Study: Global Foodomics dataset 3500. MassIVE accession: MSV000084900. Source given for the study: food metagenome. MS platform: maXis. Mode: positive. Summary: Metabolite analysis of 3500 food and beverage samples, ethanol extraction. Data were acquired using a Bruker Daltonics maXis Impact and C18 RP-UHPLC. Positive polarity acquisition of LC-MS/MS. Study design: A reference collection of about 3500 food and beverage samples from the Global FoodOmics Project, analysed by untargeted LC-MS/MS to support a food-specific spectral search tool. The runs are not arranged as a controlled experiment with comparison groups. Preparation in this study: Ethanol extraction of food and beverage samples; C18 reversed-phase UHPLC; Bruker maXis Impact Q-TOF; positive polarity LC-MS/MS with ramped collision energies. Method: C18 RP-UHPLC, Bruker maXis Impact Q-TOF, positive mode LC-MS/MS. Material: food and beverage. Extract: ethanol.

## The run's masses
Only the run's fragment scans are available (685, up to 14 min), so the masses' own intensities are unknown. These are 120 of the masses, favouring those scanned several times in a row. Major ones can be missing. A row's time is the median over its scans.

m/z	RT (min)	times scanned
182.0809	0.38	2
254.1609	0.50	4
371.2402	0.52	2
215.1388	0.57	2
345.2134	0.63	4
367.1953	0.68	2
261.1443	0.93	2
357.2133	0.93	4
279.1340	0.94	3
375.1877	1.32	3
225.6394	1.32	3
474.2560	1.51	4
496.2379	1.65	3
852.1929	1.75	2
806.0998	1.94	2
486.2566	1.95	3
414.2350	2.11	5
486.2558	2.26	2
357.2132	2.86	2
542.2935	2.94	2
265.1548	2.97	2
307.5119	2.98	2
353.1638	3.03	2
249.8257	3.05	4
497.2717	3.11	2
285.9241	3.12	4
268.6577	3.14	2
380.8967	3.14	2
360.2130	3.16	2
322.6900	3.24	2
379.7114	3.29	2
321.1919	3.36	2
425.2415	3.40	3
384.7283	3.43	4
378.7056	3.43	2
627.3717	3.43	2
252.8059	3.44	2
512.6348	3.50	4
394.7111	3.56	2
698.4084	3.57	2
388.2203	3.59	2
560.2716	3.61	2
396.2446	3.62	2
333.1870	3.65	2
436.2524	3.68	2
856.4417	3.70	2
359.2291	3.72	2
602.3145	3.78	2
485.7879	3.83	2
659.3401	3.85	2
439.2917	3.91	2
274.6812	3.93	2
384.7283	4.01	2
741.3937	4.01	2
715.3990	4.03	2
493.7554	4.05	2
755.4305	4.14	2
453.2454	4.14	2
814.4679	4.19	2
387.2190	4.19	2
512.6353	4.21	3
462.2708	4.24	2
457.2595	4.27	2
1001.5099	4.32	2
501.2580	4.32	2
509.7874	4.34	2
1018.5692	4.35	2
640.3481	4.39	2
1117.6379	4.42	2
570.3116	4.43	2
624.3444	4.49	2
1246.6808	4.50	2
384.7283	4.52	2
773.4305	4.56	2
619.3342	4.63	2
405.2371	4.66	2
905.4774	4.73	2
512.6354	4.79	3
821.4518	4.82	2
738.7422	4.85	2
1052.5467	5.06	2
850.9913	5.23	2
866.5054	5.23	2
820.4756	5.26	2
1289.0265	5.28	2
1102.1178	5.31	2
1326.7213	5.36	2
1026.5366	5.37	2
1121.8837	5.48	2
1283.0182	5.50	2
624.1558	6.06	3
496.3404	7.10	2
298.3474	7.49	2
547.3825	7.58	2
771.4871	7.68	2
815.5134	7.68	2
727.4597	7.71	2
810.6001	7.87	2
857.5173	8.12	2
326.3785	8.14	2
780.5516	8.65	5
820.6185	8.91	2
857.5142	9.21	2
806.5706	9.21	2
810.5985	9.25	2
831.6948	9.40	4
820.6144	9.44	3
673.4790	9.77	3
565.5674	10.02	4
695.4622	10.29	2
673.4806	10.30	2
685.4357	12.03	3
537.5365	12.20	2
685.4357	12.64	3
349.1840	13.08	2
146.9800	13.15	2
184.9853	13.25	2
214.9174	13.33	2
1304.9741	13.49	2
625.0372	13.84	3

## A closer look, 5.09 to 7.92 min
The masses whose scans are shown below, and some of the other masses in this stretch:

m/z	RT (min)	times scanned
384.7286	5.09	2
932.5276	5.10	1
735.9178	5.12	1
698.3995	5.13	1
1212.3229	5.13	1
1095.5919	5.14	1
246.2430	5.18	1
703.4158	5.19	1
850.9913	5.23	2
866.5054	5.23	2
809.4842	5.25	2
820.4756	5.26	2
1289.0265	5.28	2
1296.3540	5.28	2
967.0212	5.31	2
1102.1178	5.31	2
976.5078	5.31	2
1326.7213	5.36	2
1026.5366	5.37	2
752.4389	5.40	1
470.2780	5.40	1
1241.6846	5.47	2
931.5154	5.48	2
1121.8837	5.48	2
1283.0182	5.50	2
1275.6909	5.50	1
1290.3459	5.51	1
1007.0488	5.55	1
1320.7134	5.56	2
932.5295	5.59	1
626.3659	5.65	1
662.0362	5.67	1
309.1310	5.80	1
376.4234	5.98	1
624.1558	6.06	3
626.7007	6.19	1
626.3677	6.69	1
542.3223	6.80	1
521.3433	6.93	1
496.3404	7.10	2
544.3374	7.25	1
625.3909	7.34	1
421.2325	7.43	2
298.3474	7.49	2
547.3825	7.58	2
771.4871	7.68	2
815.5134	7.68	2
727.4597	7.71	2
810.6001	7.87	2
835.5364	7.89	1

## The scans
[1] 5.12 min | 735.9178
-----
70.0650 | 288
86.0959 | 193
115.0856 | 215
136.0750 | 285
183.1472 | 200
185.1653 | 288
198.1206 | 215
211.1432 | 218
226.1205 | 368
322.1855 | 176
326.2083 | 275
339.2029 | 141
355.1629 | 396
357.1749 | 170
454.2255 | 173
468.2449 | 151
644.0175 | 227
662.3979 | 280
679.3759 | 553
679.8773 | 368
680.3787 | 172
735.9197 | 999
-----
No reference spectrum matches. No formula scored well. Low-mass fragments fit 86.0959 C5H12N+, 70.0650 C4H8N+.

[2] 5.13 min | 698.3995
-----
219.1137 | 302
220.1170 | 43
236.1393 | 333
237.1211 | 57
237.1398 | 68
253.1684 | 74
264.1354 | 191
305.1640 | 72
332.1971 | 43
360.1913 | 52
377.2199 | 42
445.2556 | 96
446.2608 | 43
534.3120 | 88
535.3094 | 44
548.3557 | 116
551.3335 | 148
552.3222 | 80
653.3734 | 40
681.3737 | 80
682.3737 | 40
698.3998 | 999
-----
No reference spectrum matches. Ranked ion formulas (unconfirmed): C36H57N3NaO9+, score 0.77. Top candidate: [M+Na]+ of C36H57N3O9. Under C36H57N3NaO9+: assigned ions: 681.3737 C36H54N2NaO9+, 653.3734 C35H54N2NaO8+, 552.3222 C26H47N3NaO8+, 534.3120 C26H45N3NaO7+, 445.2556 C24H38NaO6+, 377.2199 C22H30N2NaO2+, 305.1640 C20H21N2O+, 264.1354 C16H19NNaO+, 253.1684 C17H21N2+, 237.1211 C10H18N2NaO3+, 236.1393 C12H18N3O2+. Mass differences fit NH3 to 681.3737.

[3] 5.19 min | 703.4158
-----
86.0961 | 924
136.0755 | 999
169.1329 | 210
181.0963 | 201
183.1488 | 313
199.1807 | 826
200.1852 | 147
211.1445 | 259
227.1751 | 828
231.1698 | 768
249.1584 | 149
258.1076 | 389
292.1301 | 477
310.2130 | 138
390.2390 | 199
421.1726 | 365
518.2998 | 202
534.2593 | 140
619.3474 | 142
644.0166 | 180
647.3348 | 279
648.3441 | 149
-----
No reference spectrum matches. No formula scored well. Low-mass fragments fit 136.0755 C8H10NO+, 86.0961 C5H12N+.

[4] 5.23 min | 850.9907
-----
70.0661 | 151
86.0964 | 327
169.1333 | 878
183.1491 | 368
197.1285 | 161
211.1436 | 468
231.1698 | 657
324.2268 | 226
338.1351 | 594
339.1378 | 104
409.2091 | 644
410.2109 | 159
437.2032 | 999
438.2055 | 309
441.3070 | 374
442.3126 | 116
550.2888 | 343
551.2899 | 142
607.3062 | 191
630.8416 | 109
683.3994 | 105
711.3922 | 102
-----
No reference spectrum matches. No formula scored well. Low-mass fragments fit 169.1333 C9H17N2O+, 86.0964 C5H12N+.

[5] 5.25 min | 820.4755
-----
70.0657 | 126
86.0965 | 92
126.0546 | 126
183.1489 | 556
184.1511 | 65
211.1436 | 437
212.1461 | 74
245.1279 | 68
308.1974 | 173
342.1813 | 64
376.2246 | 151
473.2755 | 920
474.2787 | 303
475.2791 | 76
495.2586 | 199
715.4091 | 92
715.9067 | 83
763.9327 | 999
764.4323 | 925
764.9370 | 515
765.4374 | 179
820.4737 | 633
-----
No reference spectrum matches. No formula scored well. Low-mass fragments fit 126.0546 C6H8NO2+, 86.0965 C5H12N+.

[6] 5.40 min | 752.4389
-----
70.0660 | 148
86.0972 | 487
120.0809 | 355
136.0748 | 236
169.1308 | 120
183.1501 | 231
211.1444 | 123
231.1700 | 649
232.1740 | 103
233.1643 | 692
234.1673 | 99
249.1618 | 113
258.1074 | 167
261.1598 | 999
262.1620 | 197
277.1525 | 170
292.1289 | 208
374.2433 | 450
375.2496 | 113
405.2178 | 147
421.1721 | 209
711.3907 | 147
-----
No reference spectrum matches. No formula scored well. Low-mass fragments fit 120.0809 C8H10N+.

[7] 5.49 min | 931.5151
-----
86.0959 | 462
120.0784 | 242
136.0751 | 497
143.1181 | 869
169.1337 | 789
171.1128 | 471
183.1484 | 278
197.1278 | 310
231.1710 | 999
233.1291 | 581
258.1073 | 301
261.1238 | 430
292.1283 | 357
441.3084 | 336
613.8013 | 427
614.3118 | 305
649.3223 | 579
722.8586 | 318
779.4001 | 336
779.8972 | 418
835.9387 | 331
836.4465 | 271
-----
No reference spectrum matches. No formula scored well. Low-mass fragments fit 171.1128 C8H15N2O2+, 169.1337 C9H17N2O+, 143.1181 C7H15N2O+, 86.0959 C5H12N+.

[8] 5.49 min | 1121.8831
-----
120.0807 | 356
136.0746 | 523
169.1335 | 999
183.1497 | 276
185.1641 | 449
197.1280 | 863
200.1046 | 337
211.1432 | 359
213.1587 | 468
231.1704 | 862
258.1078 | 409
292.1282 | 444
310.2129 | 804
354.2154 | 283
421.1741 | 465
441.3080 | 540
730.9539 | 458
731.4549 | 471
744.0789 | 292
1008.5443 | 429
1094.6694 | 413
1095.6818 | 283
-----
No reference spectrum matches. No formula scored well. Low-mass fragments fit 169.1335 C9H17N2O+, 120.0807 C8H10N+.

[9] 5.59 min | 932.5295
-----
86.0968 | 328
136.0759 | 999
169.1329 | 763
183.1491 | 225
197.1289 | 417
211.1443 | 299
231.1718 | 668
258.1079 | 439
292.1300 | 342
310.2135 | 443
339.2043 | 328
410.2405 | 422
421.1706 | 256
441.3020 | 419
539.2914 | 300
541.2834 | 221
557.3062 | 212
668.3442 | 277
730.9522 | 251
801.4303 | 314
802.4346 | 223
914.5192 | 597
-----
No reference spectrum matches. No formula scored well. Mass differences fit H2O to 914.5192. Low-mass fragments fit 136.0759 C8H10NO+, 86.0968 C5H12N+.

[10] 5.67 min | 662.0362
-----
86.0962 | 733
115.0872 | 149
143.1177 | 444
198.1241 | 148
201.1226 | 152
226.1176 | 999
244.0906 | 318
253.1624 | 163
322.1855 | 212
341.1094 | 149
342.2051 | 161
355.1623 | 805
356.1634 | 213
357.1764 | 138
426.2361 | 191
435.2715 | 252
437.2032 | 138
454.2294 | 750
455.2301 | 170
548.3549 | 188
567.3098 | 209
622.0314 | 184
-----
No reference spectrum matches. No formula scored well. Low-mass fragments fit 143.1177 C7H15N2O+, 86.0962 C5H12N+.

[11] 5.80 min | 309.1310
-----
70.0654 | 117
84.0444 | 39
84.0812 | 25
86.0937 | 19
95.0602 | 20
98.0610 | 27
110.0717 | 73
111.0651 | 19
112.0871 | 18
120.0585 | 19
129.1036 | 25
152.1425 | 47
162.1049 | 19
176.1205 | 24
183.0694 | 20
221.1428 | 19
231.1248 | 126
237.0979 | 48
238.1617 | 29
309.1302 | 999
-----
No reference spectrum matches. No formula scored well. Low-mass fragments fit 95.0602 C5H7N2+, 84.0812 C5H10N+, 84.0444 C4H6NO+, 70.0654 C4H8N+.

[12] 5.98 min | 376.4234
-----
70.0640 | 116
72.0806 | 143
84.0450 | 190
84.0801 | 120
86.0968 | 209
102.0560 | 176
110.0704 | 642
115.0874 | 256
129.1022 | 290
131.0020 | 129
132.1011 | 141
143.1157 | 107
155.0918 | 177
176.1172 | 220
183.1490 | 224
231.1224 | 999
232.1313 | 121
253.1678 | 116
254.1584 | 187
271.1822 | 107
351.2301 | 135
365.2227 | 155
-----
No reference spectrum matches. No formula scored well. Low-mass fragments fit 155.0918 C6H11N4O+, 129.1022 C6H13N2O+, 86.0968 C5H12N+, 84.0801 C5H10N+, 72.0806 C4H10N+.

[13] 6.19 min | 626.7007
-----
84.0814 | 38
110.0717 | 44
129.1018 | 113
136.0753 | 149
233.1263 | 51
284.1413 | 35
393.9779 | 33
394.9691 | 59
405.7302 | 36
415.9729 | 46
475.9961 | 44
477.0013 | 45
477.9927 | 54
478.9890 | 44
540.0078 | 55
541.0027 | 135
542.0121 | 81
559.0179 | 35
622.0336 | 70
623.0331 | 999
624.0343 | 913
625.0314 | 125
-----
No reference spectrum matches. No formula scored well. Low-mass fragments fit 136.0753 C8H10NO+, 129.1018 C6H13N2O+.

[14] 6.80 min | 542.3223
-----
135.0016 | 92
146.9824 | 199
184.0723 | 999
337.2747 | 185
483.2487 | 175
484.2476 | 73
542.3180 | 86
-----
Best ion formula, uncertain: C26H50NNaO7P+. Estimated probability 0.87. Class: Glycerophospholipids.
Annotated peaks:
- 146.9824 C2H5NaO4P+
- 483.2487 C23H41NaO7P+ (C3H9N lost)
- 542.3180 C26H50NNaO7P+ precursor

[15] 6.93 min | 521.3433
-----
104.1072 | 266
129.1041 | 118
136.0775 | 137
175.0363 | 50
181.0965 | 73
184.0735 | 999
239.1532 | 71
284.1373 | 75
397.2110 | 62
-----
Likely the lipid LPC 18:2 (C26H50NO7P, [M+H]+). What was isolated is the M+1 isotope of that ion. Estimated probability 0.82.

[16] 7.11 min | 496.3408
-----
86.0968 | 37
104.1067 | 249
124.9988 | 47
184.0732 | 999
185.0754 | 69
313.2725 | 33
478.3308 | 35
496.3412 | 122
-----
lysophosphatidylcholine; LPC 16:0; C24H50NO7P; [M+H]+.
Annotated peaks:
- 104.1067 C5H14NO+
- 124.9988 C2H6O4P+
- 184.0732 C5H15NO4P+
- 496.3412 C24H51NO7P+ precursor

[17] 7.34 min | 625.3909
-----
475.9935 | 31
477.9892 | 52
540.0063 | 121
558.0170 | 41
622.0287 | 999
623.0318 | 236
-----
Best ion formula, uncertain: C32H58NaO10+. This ion alone may not settle the call. Some main peaks are unassigned, so the spectrum may be mixed.

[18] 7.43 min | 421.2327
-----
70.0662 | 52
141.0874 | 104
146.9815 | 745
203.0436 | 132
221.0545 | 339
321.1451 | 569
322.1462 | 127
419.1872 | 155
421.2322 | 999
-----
Putatively Tri(butoxyethyl)phosphate (C18H39O7P, [M+Na]+): CCCCOCCOP(=O)(OCCOCCCC)OCCOCCCC. Compound class: Organic acids and derivatives / Organic phosphoric acids and derivatives.
Annotated peaks:
- 141.0874 C6H14NaO2+
- 146.9815 C2H5NaO4P+
- 203.0436 C6H13NaO4P+
- 221.0545 C6H15NaO5P+
- 421.2322 C18H39NaO7P+ precursor

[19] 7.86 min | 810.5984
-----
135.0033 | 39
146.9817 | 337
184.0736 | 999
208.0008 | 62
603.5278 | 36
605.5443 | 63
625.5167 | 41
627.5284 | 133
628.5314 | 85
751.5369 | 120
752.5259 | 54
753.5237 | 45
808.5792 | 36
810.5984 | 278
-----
Ion formula C44H86NNaO8P+; adduct and structure open. Estimated probability 0.95. Class: Glycerophospholipids.
Annotated peaks:
- 146.9817 C2H5NaO4P+
- 605.5443 C37H74NaO4+
- 810.5984 C44H86NNaO8P+ precursor

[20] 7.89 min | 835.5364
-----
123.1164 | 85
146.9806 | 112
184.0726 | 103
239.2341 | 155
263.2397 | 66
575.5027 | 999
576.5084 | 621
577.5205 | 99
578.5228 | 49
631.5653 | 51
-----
Tentatively the lipid PI 34:2 (C43H79O13P, [M+H]+). Estimated probability 0.63.
Annotated peaks:
- 123.1164 C9H15+
- 575.5027 C37H67O4+
- 576.5084 C37H68O4+•
- 631.5653 C41H75O4+

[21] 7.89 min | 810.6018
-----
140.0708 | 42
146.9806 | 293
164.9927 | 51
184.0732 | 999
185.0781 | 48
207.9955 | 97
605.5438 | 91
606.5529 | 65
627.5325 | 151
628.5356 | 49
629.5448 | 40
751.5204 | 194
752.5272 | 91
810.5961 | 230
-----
Ion formula C44H86NNaO8P+; adduct and structure open. Estimated probability 0.95. Class: Glycerophospholipids.
Annotated peaks:
- 140.0708 C7H10NO2+
- 146.9806 C2H5NaO4P+
- 164.9927 C2H7NaO5P+
- 751.5204 C41H77NaO8P+ (C3H9N lost)
- 810.5961 C44H86NNaO8P+ precursor

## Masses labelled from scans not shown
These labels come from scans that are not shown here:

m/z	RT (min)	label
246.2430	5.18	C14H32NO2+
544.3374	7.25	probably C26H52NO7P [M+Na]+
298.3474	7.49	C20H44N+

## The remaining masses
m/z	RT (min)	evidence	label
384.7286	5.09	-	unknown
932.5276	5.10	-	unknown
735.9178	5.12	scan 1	unknown
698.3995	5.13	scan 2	unknown
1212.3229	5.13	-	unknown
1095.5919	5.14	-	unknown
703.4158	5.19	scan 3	unknown
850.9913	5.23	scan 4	unknown
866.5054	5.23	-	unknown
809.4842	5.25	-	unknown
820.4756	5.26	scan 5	unknown
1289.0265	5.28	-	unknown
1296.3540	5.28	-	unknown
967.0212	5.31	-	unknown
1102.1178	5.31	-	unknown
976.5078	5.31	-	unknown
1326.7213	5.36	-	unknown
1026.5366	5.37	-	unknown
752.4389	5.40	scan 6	unknown
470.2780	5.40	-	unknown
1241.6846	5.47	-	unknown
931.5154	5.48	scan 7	unknown
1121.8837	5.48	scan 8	unknown
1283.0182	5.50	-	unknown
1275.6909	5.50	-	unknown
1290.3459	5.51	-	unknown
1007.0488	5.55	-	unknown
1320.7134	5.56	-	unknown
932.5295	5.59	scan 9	unknown
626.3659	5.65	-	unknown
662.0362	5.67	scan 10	unknown
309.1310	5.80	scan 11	unknown
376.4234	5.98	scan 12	unknown
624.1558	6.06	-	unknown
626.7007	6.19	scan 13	unknown
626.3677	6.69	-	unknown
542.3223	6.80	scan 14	tentatively C26H50NNaO7P+
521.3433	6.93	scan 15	perhaps an isotope peak of C26H51NO7P+
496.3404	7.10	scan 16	LPC 16:0, C24H50NO7P [M+H]+
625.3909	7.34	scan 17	tentatively C32H58NaO10+ (the spectrum may be mixed)
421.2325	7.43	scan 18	putatively Tri(butoxyethyl)phosphate, C18H39O7P [M+Na]+, usually a lab contaminant
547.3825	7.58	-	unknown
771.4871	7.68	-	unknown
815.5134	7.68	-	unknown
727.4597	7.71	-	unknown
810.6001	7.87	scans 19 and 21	C44H86NNaO8P+
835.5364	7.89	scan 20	tentatively PI 34:2, C43H79O13P [M+H]+